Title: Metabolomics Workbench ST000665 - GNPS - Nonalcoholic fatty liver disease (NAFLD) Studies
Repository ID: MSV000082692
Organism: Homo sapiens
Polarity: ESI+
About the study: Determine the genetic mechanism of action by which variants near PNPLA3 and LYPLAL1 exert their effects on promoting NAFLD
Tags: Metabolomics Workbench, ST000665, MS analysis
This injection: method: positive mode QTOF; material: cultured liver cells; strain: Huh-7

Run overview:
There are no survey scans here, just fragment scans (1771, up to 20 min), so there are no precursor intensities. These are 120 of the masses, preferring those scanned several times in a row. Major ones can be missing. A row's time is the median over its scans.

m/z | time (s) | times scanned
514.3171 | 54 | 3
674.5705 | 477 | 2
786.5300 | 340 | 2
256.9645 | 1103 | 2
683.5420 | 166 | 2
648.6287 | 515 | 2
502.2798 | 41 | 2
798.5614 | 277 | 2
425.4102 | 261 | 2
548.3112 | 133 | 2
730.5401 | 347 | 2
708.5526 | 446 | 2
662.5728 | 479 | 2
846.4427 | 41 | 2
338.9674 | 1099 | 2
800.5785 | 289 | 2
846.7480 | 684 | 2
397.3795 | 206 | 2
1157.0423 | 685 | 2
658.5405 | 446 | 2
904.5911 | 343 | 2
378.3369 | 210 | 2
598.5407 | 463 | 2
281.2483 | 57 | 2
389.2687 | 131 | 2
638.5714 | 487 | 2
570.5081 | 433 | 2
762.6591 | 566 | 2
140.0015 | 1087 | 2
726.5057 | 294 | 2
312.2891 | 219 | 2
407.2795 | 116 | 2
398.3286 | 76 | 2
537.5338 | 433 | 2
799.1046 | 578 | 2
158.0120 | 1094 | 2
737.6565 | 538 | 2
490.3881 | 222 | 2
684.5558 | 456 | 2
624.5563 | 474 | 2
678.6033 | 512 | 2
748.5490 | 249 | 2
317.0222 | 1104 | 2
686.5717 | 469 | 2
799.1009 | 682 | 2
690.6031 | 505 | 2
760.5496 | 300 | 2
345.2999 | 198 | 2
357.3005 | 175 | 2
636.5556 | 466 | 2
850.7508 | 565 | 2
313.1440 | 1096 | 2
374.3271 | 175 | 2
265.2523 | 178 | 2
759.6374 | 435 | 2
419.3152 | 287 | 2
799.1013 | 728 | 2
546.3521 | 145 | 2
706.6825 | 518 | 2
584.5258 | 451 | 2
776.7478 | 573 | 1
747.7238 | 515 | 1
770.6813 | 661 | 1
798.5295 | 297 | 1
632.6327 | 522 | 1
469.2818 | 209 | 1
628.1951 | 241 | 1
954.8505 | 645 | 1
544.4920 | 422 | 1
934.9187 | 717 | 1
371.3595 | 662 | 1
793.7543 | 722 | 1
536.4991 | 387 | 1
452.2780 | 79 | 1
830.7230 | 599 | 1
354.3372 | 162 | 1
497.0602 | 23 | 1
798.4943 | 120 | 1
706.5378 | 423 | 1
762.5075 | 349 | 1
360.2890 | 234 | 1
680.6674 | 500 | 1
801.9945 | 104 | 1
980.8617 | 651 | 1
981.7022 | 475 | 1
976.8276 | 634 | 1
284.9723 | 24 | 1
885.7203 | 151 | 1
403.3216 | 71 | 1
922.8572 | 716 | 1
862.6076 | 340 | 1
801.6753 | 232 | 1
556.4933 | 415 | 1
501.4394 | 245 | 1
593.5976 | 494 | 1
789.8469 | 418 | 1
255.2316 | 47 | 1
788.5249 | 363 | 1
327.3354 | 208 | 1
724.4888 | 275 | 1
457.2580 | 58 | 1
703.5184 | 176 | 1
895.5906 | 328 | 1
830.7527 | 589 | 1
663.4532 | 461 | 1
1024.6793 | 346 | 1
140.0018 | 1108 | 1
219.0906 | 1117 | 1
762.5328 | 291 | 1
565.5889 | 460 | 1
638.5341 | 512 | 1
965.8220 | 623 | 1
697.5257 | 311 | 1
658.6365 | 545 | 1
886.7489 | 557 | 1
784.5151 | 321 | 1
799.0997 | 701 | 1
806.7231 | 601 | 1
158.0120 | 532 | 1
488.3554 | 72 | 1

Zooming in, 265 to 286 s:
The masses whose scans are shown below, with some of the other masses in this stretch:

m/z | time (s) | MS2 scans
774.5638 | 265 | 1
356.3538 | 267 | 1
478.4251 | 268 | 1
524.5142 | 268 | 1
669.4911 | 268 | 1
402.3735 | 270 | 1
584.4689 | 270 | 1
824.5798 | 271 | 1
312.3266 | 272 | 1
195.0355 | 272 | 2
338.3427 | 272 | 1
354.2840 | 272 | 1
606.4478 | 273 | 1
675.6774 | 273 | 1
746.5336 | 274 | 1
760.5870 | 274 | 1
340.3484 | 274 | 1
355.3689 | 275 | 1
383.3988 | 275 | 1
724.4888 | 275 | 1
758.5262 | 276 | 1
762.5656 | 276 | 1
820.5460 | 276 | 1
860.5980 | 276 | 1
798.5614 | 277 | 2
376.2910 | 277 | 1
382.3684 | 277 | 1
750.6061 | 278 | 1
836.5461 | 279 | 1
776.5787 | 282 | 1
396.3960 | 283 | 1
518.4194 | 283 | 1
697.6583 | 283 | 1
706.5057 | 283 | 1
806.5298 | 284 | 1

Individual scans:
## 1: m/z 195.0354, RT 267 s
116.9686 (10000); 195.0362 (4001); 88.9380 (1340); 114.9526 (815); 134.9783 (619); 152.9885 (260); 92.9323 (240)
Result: Likely inorganic or metal-containing ion.

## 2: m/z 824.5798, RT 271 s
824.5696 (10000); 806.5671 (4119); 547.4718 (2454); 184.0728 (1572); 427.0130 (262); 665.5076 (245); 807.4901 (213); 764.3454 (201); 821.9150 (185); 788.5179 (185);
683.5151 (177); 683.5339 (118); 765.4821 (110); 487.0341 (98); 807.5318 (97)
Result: Likely the lipid PC 38:5;O (C46H82NO9P, [M+H]+).
Annotated peaks: m/z 806.5671 C46H81NO8P+ loss of H2O | m/z 683.5151 C43H72O4P+ | m/z 665.5076 C43H70O3P+ | m/z 547.4718 C35H63O4+ | m/z 184.0728 C5H15NO4P+

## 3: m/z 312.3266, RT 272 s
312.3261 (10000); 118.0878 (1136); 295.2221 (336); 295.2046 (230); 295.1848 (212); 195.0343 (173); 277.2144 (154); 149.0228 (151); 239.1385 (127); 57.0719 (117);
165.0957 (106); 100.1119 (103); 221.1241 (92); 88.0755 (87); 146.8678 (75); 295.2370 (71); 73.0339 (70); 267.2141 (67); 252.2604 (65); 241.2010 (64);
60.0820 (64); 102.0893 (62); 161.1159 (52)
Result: Ion formula probably C20H42NO+. This spectrum alone may not be enough to confirm it.

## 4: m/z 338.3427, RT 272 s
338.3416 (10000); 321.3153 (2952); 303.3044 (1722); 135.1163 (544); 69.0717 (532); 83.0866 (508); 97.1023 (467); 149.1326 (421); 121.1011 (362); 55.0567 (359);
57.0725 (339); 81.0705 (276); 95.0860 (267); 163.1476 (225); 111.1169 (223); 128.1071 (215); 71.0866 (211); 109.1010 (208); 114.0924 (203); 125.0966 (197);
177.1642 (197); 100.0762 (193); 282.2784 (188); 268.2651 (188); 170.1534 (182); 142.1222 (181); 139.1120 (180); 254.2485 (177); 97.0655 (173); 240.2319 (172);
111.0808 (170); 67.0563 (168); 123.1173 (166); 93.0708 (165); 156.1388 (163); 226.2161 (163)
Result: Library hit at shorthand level: FA 22:1 amide | C22H43NO | [M+H]+. The chain is known only by its carbons and double bonds.
Annotated peaks: m/z 338.3416 C22H44NO+ (precursor) | m/z 321.3153 C22H41O+ loss of NH3 | m/z 303.3044 C22H39+ loss of H2O + NH3 | m/z 268.2651 C17H34NO+ loss of C5H10 | m/z 254.2485 C16H32NO+ loss of C6H12 | m/z 240.2319 C15H30NO+ loss of C7H14 | m/z 226.2161 C14H28NO+ | m/z 177.1642 C13H21+ | m/z 170.1534 C10H20NO+ | m/z 163.1476 C12H19+ | m/z 156.1388 C9H18NO+ | m/z 149.1326 C11H17+ | m/z 142.1222 C8H16NO+ | m/z 139.1120 C9H15O+ | m/z 135.1163 C10H15+ | m/z 128.1071 C7H14NO+ | m/z 125.0966 C8H13O+ | m/z 123.1173 C9H15+ | m/z 121.1011 C9H13+ | m/z 114.0924 C6H12NO+ | m/z 111.1169 C8H15+ | m/z 111.0808 C7H11O+ | m/z 109.1010 C8H13+ | m/z 100.0762 C5H10NO+ | m/z 97.1023 C7H13+ | m/z 97.0655 C6H9O+ | m/z 95.0860 C7H11+ | m/z 93.0708 C7H9+ | m/z 83.0866 C6H11+ | m/z 81.0705 C6H9+ | m/z 71.0866 C5H11+

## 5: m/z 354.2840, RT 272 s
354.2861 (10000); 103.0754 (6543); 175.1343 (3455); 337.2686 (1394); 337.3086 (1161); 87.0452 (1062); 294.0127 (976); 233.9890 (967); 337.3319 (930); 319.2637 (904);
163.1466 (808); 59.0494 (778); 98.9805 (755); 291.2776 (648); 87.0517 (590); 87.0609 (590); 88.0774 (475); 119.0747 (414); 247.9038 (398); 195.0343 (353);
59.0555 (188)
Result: [M+NH4]+ of C17H36O6; best candidate, uncertain: CCCCOCCOCCOCOCCOCCOCCCC. A better scan would help confirm this.
Candidates for C17H36O6 [M+NH4]+, with the chance of each: 55% CCCCOCCOCCOCOCCOCCOCCCC | 45% other
Annotated peaks: m/z 354.2861 C17H40NO6+ (precursor) | m/z 175.1343 C9H19O3+ | m/z 103.0754 C5H11O2+ | m/z 87.0452 C4H7O2+ | m/z 59.0494 C3H7O+

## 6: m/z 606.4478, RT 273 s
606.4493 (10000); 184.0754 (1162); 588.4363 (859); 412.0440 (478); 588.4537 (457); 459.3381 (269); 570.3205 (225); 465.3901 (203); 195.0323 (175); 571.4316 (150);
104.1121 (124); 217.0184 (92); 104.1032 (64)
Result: Ion C32H65NO7P+, likely [M+H]+ of C32H64NO7P; structure open. Class: Glycerophospholipids.
Annotated peaks: m/z 606.4493 C32H65NO7P+ (precursor) | m/z 588.4363 C32H63NO6P+ loss of H2O | m/z 184.0754 C12H10NO+

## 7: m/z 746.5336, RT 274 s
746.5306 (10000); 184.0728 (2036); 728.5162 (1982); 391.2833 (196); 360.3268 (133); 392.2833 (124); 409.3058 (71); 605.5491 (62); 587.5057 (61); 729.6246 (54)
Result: Likely the lipid PC 32:2;O (C40H76NO9P, [M+H]+).
Annotated peaks: m/z 746.5306 C40H77NO9P+ (precursor) | m/z 391.2833 C24H39O4+ | m/z 360.3268 C24H42NO+ | m/z 184.0728 C5H15NO4P+

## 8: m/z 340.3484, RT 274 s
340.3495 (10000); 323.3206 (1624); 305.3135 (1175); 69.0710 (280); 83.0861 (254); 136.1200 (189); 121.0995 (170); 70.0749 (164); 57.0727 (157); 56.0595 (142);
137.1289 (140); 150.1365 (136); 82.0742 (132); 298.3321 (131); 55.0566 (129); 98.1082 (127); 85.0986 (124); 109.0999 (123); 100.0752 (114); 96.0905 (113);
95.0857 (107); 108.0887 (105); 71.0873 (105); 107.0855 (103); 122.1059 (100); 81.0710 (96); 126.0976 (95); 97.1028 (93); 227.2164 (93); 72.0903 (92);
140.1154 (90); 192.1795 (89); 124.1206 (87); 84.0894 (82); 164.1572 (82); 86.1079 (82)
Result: By mass alone: 107.0855 C8H11+, 95.0857 C7H11+, 83.0861 C6H11+, 81.0710 C6H9+, 69.0710 C5H9+. Formula: undetermined. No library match.

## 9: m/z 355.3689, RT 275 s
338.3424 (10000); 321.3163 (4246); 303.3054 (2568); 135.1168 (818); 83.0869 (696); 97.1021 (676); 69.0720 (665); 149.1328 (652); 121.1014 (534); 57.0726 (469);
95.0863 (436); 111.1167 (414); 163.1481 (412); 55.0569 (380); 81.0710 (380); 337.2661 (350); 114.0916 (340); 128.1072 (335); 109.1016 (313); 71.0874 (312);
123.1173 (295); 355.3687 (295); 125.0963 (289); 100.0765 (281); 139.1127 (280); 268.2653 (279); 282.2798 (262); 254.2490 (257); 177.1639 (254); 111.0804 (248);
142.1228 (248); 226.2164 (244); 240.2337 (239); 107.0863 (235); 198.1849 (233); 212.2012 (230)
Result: Appears at about the same time as scan 4, and together they fit one molecule, C22H43NO, as [M+H]+ there and [M+NH4]+ here. That would make the ion C22H47N2O+.
Annotated peaks: m/z 355.3687 C22H47N2O+ (precursor) | m/z 338.3424 C22H44NO+ loss of NH3 | m/z 163.1481 C12H19+ | m/z 149.1328 C11H17+ | m/z 135.1168 C10H15+ | m/z 121.1014 C9H13+ | m/z 111.1167 C8H15+ | m/z 97.1021 C7H13+ | m/z 95.0863 C7H11+

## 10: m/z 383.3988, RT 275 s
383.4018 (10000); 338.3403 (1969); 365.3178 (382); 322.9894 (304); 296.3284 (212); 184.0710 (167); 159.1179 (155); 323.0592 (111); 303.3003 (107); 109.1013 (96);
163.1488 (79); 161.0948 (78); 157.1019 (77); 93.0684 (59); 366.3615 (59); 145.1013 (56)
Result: Ion formula probably C24H51N2O+.
Candidates for C24H50N2O [M+H]+, with the chance of each: 21% N-[3-(dimethylamino)propyl]nonadecanamide, CCCCCCCCCCCCCCCCCCC(=O)NCCCN(C)C | 6% N-[2-(dimethylamino)ethyl]icosanamide, CCCCCCCCCCCCCCCCCCCC(=O)NCCN(C)C | 73% other
Annotated peaks: m/z 383.4018 C24H51N2O+ (precursor) | m/z 338.3403 C22H44NO+ loss of C2H7N | m/z 109.1013 C8H13+

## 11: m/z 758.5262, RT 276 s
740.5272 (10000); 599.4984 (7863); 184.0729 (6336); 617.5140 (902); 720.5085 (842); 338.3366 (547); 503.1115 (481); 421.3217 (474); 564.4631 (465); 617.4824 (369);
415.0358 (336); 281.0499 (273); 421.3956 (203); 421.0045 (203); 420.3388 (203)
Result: Ion formula probably C41H77NO9P+.
Annotated peaks: m/z 740.5272 C41H75NO8P+ loss of H2O | m/z 617.5140 C39H69O5+ | m/z 564.4631 C34H62NO5+ | m/z 184.0729 C5H15NO4P+

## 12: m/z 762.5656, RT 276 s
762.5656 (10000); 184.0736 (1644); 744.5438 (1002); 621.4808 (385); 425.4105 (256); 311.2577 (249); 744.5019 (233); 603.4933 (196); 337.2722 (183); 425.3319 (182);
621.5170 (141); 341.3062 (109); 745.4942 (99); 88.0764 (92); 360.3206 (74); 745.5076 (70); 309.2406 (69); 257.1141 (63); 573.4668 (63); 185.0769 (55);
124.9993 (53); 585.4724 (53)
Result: A weak lead: PS O-35:1, C41H80NO9P, [M+H]+. A better scan would help confirm this.
Annotated peaks: m/z 762.5656 C41H81NO9P+ (precursor) | m/z 603.4933 C38H68O3P+ | m/z 341.3062 C21H41O3+ | m/z 337.2722 C21H37O3+ | m/z 311.2577 C19H35O3+ | m/z 184.0736 C5H15NO4P+ | m/z 88.0764 C4H10NO+

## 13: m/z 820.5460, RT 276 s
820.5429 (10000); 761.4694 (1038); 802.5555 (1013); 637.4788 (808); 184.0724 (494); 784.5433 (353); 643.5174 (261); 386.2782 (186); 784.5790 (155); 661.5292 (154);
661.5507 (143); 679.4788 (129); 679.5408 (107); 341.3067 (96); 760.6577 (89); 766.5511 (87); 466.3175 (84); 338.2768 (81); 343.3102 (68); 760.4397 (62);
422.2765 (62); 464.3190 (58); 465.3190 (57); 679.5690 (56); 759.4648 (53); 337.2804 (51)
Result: Ion C44H80NNaO9P+, likely [M+Na]+ of C44H80NO9P; structure open. Class: Glycerophospholipids.
Annotated peaks: m/z 820.5429 C44H80NNaO9P+ (precursor) | m/z 761.4694 C41H71NaO9P+ loss of C3H9N | m/z 386.2782 C19H42NNaO3P+ | m/z 341.3067 C21H41O3+

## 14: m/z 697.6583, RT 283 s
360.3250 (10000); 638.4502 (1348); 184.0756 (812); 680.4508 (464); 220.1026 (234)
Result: Ion formula probably C44H86N2NaO2+.

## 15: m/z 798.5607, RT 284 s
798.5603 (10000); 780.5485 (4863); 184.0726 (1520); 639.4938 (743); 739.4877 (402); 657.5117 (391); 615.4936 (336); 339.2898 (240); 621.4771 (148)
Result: Elutes with scan 13, and the two masses fit one molecule, C44H80NO9P, as [M+Na]+ there and [M+H]+ here. That would make the ion C44H81NO9P+.

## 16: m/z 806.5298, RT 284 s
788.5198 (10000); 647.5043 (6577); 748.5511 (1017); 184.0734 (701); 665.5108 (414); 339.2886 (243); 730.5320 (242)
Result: Ion formula probably C45H77NO9P+. Class: Glycerophospholipids.
Annotated peaks: m/z 788.5198 C45H75NO8P+ loss of H2O | m/z 184.0734 C5H15NO4P+

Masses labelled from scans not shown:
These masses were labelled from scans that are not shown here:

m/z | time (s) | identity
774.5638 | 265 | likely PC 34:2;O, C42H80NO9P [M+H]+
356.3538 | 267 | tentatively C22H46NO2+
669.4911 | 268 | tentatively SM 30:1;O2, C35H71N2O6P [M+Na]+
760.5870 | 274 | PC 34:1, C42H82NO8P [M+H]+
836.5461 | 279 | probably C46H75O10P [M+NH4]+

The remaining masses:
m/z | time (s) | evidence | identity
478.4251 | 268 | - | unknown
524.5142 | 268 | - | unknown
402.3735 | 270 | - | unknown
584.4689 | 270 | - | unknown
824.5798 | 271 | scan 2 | likely PC 38:5;O, C46H82NO9P [M+H]+
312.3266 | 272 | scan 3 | tentatively C20H42NO+
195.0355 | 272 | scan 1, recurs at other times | probably an inorganic or metal-containing ion (perhaps background, or a peak's tail)
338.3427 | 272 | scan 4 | putatively FA 22:1 amide, C22H43NO [M+H]+, usually a lab contaminant
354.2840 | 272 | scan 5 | tentatively CCCCOCCOCCOCOCCOCCOCCCC, C17H36O6 [M+NH4]+, usually a lab contaminant
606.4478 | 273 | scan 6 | probably C32H64NO7P [M+H]+
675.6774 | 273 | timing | probably [2M+H]+ of the molecule that gives 338.3427 (putatively FA 22:1 amide), usually a lab contaminant
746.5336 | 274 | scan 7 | likely PC 32:2;O, C40H76NO9P [M+H]+
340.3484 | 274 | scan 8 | unknown
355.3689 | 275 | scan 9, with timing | probably [M+NH4]+ of the molecule that gives 338.3427 (putatively FA 22:1 amide), usually a lab contaminant
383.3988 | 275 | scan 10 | tentatively C24H51N2O+
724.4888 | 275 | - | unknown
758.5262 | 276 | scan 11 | tentatively C41H77NO9P+
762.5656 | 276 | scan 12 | tentatively PS O-35:1, C41H80NO9P [M+H]+
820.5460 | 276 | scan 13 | probably C44H80NO9P [M+Na]+
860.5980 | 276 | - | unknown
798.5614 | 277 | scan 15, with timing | probably [M+H]+ of the molecule that gives 820.5460 (C44H80NO9P)
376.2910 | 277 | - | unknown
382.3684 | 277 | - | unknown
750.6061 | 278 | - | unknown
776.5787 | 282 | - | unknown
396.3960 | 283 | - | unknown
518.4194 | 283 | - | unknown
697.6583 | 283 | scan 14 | tentatively C44H86N2NaO2+
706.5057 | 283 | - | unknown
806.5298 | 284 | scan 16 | tentatively C45H77NO9P+

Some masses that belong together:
- At 272 s, 3 masses probably come from one molecule, putatively FA 22:1 amide (C22H43NO), usually a lab contaminant: 338.3427 [M+H]+, 355.3689 [M+NH4]+ and 675.6774 [2M+H]+.
- At 276 s, 2 masses probably come from one molecule, C44H80NO9P: 820.5460 [M+Na]+ and 798.5614 [M+H]+.